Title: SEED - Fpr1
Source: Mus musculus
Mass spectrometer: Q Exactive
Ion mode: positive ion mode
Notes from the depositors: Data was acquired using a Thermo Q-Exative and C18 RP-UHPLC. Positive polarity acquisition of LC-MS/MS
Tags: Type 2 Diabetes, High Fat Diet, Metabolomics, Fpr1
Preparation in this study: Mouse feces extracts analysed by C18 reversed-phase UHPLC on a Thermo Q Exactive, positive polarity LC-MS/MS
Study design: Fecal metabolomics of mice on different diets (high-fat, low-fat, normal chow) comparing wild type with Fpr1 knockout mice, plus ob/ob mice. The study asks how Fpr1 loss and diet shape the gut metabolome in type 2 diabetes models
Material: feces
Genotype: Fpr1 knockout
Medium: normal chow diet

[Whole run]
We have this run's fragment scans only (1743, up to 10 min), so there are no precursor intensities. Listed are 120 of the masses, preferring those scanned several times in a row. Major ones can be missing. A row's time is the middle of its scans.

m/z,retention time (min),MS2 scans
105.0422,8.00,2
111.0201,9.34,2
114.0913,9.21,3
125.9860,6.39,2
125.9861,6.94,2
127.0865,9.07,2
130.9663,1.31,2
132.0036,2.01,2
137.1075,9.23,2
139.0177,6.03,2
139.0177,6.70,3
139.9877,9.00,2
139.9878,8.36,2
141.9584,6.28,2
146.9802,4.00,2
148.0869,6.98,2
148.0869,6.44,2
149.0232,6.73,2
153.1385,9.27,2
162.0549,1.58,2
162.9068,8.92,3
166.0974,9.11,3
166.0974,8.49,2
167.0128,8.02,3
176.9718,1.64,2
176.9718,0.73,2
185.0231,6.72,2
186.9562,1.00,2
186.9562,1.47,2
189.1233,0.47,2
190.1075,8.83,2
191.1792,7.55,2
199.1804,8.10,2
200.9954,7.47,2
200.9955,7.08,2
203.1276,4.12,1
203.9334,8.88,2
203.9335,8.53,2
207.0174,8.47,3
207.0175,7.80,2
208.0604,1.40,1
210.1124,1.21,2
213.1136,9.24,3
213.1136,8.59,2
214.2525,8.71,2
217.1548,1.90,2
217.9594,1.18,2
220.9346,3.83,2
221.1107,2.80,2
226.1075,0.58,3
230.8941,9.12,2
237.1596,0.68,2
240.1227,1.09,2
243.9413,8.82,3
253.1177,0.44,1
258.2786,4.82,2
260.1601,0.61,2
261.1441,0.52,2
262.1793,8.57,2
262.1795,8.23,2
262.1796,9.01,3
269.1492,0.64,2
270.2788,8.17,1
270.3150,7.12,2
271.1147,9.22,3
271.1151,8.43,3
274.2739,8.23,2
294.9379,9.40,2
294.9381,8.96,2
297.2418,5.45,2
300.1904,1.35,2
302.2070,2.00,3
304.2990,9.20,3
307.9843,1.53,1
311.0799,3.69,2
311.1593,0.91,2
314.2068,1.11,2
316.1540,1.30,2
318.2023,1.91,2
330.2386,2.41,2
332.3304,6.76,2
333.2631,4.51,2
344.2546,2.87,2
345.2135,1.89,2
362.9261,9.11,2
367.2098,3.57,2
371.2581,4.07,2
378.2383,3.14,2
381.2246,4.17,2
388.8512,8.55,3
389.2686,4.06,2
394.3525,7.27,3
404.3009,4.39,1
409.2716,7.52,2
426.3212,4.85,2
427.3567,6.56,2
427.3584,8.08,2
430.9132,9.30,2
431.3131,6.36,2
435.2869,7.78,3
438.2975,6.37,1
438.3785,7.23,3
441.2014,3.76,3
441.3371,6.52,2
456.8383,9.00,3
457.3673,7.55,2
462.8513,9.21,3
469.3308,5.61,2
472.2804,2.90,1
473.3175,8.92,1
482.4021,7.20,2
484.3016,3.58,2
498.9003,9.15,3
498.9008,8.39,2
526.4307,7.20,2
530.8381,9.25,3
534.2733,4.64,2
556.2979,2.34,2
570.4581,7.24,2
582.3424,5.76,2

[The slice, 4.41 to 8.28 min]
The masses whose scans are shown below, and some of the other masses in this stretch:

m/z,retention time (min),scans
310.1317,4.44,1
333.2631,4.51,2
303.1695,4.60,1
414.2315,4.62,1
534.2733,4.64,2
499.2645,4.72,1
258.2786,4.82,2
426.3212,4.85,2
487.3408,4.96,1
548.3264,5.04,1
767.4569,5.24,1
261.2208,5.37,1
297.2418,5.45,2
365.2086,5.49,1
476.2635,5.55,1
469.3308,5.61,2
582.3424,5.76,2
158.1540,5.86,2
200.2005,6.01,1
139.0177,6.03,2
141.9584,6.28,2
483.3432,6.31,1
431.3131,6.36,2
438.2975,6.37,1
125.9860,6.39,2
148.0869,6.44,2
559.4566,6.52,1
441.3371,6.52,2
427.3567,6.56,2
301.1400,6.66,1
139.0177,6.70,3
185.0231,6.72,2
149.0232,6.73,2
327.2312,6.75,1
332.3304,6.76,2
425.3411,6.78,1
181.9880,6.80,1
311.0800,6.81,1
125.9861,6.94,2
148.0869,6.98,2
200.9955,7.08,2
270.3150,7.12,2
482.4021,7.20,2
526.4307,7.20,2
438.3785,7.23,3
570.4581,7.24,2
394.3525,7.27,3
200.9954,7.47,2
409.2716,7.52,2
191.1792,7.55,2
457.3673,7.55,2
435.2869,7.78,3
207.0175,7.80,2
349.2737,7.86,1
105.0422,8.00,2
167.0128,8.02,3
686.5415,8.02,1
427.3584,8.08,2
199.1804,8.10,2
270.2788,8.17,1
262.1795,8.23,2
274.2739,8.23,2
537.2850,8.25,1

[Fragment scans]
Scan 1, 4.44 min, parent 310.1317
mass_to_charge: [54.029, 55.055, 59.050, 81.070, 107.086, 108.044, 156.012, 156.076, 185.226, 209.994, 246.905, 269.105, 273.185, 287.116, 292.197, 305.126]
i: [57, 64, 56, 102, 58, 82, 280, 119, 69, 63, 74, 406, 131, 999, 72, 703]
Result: Small ions: 156.076 C6H10N3O2+, 108.044 C6H6NO+, 81.070 C6H9+, 59.050 C3H7O+, 55.055 C4H7+.

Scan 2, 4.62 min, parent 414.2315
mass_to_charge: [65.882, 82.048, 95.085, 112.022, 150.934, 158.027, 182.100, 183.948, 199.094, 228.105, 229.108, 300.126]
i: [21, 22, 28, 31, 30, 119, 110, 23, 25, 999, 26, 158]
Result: Candidate ion formulas, none certain: C21H36NO5S+ 0.43.

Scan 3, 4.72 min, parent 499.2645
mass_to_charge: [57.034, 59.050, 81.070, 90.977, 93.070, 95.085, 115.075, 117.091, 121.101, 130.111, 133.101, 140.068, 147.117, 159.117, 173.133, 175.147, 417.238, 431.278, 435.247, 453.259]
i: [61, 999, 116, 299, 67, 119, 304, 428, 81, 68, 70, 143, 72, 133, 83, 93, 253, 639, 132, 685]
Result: Losses from the precursor: CH2O2 to 453.259. Small ions: 173.133 C13H17+, 159.117 C12H15+, 147.117 C11H15+, 133.101 C10H13+, 121.101 C9H13+, 117.091 C6H13O2+, 115.075 C6H11O2+, 95.085 C7H11+, 93.070 C7H9+, 81.070 C6H9+, 59.050 C3H7O+, 57.034 C3H5O+.

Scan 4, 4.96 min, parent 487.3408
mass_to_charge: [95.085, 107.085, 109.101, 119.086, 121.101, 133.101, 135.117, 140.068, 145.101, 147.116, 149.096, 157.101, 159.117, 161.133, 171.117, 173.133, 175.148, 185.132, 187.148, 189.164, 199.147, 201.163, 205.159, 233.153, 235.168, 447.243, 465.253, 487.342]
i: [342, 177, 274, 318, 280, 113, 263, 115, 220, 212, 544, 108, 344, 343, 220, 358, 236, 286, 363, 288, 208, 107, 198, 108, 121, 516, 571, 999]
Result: Ion C30H47O5+, likely [M+H]+ of C30H46O5; structure open.
Annotated peaks:
- 95.085 C7H11+
- 107.085 C8H11+
- 109.101 C8H13+
- 119.086 C9H11+
- 121.101 C9H13+
- 133.101 C10H13+
- 135.117 C10H15+
- 145.101 C11H13+
- 147.116 C11H15+
- 149.096 C10H13O+
- 157.101 C12H13+
- 159.117 C12H15+
- 161.133 C12H17+
- 171.117 C13H15+
- 173.133 C13H17+
- 175.148 C13H19+
- 185.132 C14H17+
- 187.148 C14H19+
- 189.164 C14H21+
- 199.147 C15H19+
- 201.163 C15H21+
- 205.159 C14H21O+
- 233.153 C15H21O2+
- 235.168 C15H23O2+
- 487.342 C30H47O5+ precursor

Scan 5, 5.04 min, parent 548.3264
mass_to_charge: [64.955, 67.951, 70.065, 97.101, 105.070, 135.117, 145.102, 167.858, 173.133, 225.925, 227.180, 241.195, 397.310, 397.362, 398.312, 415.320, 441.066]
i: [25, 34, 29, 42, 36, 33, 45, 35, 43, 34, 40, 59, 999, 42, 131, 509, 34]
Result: Tentative composition C27H50NO8S+.

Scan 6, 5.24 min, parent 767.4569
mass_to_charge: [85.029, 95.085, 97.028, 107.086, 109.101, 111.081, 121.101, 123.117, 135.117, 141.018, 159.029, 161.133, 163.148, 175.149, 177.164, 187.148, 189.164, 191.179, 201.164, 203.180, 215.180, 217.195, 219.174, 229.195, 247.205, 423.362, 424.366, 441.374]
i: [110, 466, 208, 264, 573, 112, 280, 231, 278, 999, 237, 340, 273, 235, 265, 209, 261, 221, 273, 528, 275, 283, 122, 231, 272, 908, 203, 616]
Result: Likely Soyasaponin IV, CC1(C)CC(O)C2(C)CCC3(C)C(=CCC4C5(C)CCC(OC6OC(C(=O)O)C(O)C(O)C6OC6OCC(O)C(O)C6O)C(C)(CO)C5CCC43C)C2C1 or a close isomer (C41H66O13, [M+H]+). Likely class: Prenol lipids.
Candidates for C41H66O13 [M+H]+, with the chance of each:
- Soyasaponin IV, CC1(C)CC(O)C2(C)CCC3(C)C(=CCC4C5(C)CCC(OC6OC(C(=O)O)C(O)C(O)C6OC6OCC(O)C(O)C6O)C(C)(CO)C5CCC43C)C2C1, p=0.17
- something else, p=0.83
Annotated peaks:
- 85.029 C4H5O2+
- 95.085 C7H11+
- 97.028 C5H5O2+
- 107.086 C8H11+
- 109.101 C8H13+
- 111.081 C7H11O+
- 121.101 C9H13+
- 123.117 C9H15+
- 135.117 C10H15+
- 141.018 C6H5O4+
- 159.029 C6H7O5+
- 161.133 C12H17+
- 163.148 C12H19+
- 175.149 C13H19+
- 177.164 C13H21+
- 187.148 C14H19+
- 189.164 C14H21+
- 191.179 C14H23+
- 201.164 C15H21+
- 203.180 C15H23+
- 215.180 C16H23+
- 217.195 C16H25+
- 219.174 C15H23O+
- 229.195 C17H25+
- 247.205 C17H27O+
- 423.362 C30H47O+
- 441.374 C30H49O2+

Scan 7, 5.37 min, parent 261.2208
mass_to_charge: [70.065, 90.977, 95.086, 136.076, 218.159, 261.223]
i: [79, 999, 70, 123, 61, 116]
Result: Ion formula C18H29O+; adduct and structure open. A better scan would help confirm this. Some main peaks are unassigned, so the spectrum may be mixed.

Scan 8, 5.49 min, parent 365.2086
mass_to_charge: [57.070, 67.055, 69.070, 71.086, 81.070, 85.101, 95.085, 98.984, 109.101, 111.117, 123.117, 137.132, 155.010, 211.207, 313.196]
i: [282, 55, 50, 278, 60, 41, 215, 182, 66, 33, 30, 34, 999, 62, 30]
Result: Tentative composition C17H34O6P+.
Annotated peaks:
- 57.070 C4H9+
- 67.055 C5H7+
- 69.070 C5H9+
- 71.086 C5H11+
- 81.070 C6H9+
- 85.101 C6H13+
- 95.085 C7H11+
- 98.984 H4O4P+
- 109.101 C8H13+
- 155.010 C3H8O5P+
- 211.207 C14H27O+ (loss of C3H7O5P)

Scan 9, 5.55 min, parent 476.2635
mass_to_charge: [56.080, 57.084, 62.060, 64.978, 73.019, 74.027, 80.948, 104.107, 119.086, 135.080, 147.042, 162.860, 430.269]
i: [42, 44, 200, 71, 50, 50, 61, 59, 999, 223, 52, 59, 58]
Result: Small ions: 119.086 C9H11+, 104.107 C5H14NO+, 62.060 C2H8NO+.

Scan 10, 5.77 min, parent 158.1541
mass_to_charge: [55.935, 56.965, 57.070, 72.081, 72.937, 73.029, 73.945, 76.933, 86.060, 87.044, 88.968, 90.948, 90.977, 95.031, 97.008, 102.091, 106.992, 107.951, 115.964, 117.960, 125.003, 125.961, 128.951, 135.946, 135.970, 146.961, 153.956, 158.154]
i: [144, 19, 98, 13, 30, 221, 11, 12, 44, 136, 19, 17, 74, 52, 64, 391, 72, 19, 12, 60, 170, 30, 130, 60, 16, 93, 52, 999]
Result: Ion C9H20NO+, likely [M+H]+ of C9H19NO; structure open.

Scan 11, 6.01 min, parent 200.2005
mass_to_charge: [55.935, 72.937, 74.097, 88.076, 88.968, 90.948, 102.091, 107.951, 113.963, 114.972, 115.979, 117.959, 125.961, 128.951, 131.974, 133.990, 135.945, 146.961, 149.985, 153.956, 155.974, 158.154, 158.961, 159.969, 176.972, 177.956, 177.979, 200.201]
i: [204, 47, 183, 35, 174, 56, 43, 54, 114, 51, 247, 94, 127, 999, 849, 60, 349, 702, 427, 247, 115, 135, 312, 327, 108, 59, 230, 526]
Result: Tentative composition C12H26NO+. A better scan would help confirm this. Some main peaks are unassigned, so the spectrum may be mixed.

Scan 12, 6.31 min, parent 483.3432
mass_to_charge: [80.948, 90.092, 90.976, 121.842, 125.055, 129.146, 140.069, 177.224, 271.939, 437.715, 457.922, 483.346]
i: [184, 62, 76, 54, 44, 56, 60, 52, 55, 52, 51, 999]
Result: Tentative composition C29H48NaO4+. Another ion of the same compound would help confirm this.

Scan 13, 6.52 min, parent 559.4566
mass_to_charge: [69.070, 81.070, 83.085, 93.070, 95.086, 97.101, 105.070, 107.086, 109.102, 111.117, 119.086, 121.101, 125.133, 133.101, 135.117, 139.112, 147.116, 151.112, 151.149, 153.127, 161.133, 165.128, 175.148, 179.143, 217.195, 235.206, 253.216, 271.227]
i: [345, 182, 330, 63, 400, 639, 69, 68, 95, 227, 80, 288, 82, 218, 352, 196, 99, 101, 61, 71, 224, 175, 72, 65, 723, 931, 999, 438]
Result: Tentative composition C32H63O7+.
Candidates for C32H62O7 [M+H]+, with the chance of each:
- O=C(O)CCCCCCCCC(O)CCCCCCOC(=O)CCCCCCCCC(O)CCCCCCO, p=0.07
- O=C(O)CCCCCCCCC(CCCCCCO)OC(=O)CCCCCCCCC(O)CCCCCCO, p=0.06
- something else, p=0.87
Annotated peaks:
- 69.070 C5H9+
- 81.070 C6H9+
- 83.085 C6H11+
- 93.070 C7H9+
- 95.086 C7H11+
- 97.101 C7H13+
- 105.070 C8H9+
- 107.086 C8H11+
- 109.102 C8H13+
- 111.117 C8H15+
- 119.086 C9H11+
- 121.101 C9H13+
- 125.133 C9H17+
- 133.101 C10H13+
- 135.117 C10H15+
- 139.112 C9H15O+
- 147.116 C11H15+
- 151.112 C10H15O+
- 151.149 C11H19+
- 153.127 C10H17O+
- 161.133 C12H17+
- 165.128 C11H17O+
- 175.148 C13H19+
- 179.143 C12H19O+
- 217.195 C16H25+
- 235.206 C16H27O+
- 253.216 C16H29O2+
- 271.227 C16H31O3+

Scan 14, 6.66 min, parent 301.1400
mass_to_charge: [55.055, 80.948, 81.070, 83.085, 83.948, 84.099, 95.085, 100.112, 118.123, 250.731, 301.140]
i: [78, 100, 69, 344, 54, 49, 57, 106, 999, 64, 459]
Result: Ion formula C16H22NaO4+; adduct and structure open. Another ion of the same compound would help confirm this. Some main peaks are unassigned, so the spectrum may be mixed.

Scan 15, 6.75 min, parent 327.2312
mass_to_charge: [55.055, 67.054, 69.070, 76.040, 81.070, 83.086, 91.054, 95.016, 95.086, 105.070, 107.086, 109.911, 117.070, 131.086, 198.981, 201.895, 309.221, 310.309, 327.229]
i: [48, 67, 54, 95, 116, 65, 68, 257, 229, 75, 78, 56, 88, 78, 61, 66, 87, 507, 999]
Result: Losses from the precursor: H2O to 309.221. Small ions: 131.086 C10H11+, 117.070 C9H9+, 107.086 C8H11+, 105.070 C8H9+, 95.086 C7H11+, 91.054 C7H7+, 83.086 C6H11+, 81.070 C6H9+, 76.040 C2H6NO2+, 69.070 C5H9+, 67.054 C5H7+, 55.055 C4H7+.

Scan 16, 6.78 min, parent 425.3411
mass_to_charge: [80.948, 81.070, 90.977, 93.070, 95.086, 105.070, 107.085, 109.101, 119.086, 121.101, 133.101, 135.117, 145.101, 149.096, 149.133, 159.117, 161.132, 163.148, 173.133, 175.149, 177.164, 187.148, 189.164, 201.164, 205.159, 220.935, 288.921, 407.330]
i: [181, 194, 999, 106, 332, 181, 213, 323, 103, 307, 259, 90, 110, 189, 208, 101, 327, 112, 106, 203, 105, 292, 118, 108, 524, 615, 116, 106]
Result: Tentative composition C29H45O2+.
Annotated peaks:
- 81.070 C6H9+
- 93.070 C7H9+
- 95.086 C7H11+
- 105.070 C8H9+
- 107.085 C8H11+
- 109.101 C8H13+
- 119.086 C9H11+
- 121.101 C9H13+
- 133.101 C10H13+
- 135.117 C10H15+
- 145.101 C11H13+
- 149.096 C10H13O+
- 149.133 C11H17+
- 159.117 C12H15+
- 161.132 C12H17+
- 163.148 C12H19+
- 173.133 C13H17+
- 175.149 C13H19+
- 177.164 C13H21+
- 187.148 C14H19+
- 189.164 C14H21+
- 201.164 C15H21+
- 205.159 C14H21O+
- 407.330 C29H43O+ (loss of H2O)

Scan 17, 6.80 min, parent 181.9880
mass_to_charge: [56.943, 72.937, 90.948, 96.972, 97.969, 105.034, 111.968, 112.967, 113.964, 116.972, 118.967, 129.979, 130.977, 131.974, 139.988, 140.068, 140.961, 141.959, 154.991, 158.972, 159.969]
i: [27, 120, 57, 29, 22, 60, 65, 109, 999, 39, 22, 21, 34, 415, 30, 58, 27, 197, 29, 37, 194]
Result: Likely inorganic or metal-containing ion.

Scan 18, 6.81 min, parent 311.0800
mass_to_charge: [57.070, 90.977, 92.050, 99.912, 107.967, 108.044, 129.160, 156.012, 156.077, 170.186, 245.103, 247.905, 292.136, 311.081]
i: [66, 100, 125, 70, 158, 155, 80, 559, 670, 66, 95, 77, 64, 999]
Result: [M+H]+ of C12H14N4O4S, probably Sulfadimethoxine, COc1cc(NS(=O)(=O)c2ccc(N)cc2)nc(OC)n1. Likely class: Benzene and substituted derivatives.
Candidates for C12H14N4O4S [M+H]+, with the chance of each:
- Sulfadimethoxine, COc1cc(NS(=O)(=O)c2ccc(N)cc2)nc(OC)n1, p=0.73
- sulphamoprine, COc1cc(OC)nc(NS(=O)(=O)c2ccc(N)cc2)n1, p=0.10
- Sulfadoxine, COc1ncnc(NS(=O)(=O)c2ccc(N)cc2)c1OC, p=0.08
- something else, p=0.09
Annotated peaks:
- 57.070 C4H9+
- 92.050 C6H6N+ (*c1ccc(N)cc1)
- 108.044 C6H6NO+
- 156.012 C6H6NO2S+ (*S(=O)(=O)c1ccc(N)cc1)
- 156.077 C6H10N3O2+ (*Nc1cc(OC)nc(OC)n1)
- 245.103 C12H13N4O2+ (loss of H2O2S)
- 311.081 C12H15N4O4S+ precursor

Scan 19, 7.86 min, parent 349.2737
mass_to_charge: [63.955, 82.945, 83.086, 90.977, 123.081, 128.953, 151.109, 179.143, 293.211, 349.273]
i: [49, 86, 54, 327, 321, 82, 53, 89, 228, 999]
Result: Tentative composition C22H37O3+. A better scan would help confirm this.
Annotated peaks:
- 83.086 C6H11+
- 123.081 C8H11O+
- 179.143 C12H19O+ (loss of C10H18O2)
- 293.211 C18H29O3+ (loss of C4H8)
- 349.273 C22H37O3+ precursor

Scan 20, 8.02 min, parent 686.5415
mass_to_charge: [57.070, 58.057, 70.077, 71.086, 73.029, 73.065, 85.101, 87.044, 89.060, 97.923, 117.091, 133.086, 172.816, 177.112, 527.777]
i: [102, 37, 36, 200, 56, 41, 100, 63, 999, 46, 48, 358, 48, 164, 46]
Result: Tentatively CCCCCCCCCCCCCCCOCCOCCOCCOCCOCCOCCOCCOCCOCCOCCO or a related isomer (C35H72O11, [M+NH4]+).
Candidates for C35H72O11 [M+NH4]+, with the chance of each:
- CCCCCCCCCCCCCCCOCCOCCOCCOCCOCCOCCOCCOCCOCCOCCO, p=0.40
- something else, p=0.60
Annotated peaks:
- 57.070 C4H9+
- 71.086 C5H11+
- 73.029 C3H5O2+
- 73.065 C4H9O+
- 85.101 C6H13+
- 87.044 C4H7O2+
- 89.060 C4H9O2+
- 117.091 C6H13O2+
- 133.086 C6H13O3+
- 177.112 C8H17O4+

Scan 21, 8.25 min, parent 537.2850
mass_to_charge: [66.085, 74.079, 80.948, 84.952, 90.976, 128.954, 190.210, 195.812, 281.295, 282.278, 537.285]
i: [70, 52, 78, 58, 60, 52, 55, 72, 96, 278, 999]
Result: Tentative composition C33H37N4O3+.

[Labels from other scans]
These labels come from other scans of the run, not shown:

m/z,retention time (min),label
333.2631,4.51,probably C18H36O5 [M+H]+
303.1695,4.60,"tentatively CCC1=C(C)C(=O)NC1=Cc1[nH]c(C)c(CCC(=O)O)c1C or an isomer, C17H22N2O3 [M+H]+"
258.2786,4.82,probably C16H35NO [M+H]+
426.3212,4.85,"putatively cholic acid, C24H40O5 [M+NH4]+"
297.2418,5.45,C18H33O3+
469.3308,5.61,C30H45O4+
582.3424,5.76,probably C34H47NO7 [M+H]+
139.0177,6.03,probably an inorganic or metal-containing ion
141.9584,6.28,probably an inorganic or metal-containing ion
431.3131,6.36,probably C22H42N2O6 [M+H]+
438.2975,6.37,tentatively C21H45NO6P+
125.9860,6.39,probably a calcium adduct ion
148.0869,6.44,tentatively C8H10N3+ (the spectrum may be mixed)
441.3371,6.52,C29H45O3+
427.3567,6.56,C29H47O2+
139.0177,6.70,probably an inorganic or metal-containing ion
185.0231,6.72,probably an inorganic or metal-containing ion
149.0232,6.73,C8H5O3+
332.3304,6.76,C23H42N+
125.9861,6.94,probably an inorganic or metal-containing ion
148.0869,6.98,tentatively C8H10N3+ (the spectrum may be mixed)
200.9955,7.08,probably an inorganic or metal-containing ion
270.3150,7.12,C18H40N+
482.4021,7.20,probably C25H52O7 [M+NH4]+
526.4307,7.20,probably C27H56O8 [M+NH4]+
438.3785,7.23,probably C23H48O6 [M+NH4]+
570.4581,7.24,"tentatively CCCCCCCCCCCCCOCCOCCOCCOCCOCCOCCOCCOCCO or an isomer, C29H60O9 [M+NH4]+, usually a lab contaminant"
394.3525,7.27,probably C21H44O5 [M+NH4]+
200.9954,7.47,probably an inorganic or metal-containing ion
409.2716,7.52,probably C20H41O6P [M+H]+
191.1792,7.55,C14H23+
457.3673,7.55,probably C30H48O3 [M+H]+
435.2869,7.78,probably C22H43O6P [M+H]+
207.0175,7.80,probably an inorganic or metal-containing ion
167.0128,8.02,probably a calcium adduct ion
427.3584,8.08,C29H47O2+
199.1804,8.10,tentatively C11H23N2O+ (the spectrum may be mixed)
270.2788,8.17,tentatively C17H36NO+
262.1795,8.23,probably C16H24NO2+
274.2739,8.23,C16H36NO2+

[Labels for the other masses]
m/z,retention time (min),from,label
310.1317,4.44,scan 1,not assigned
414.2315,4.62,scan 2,not assigned
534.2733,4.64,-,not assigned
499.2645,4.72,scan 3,not assigned
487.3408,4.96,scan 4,probably C30H46O5 [M+H]+
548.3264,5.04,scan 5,tentatively C27H50NO8S+
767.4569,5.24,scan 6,"likely Soyasaponin IV or an isomer, C41H66O13 [M+H]+"
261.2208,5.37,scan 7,probably C18H29O+ (the spectrum may be mixed)
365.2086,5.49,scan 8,tentatively C17H34O6P+
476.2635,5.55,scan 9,not assigned
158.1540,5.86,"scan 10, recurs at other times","probably C9H19NO [M+H]+ (perhaps background, or a peak's tail)"
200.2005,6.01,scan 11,tentatively C12H26NO+ (the spectrum may be mixed)
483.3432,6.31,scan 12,tentatively C29H48NaO4+
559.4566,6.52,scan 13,tentatively C32H63O7+
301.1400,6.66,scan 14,probably C16H22NaO4+ (the spectrum may be mixed)
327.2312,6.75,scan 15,not assigned
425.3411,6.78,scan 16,tentatively C29H45O2+
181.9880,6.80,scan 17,probably an inorganic or metal-containing ion
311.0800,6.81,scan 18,"likely Sulfadimethoxine, C12H14N4O4S [M+H]+, often an added standard"
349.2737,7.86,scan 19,tentatively C22H37O3+
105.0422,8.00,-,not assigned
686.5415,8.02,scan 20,"tentatively CCCCCCCCCCCCCCCOCCOCCOCCOCCOCCOCCOCCOCCOCCOCCO or an isomer, C35H72O11 [M+NH4]+, usually a lab contaminant"
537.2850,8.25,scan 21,tentatively C33H37N4O3+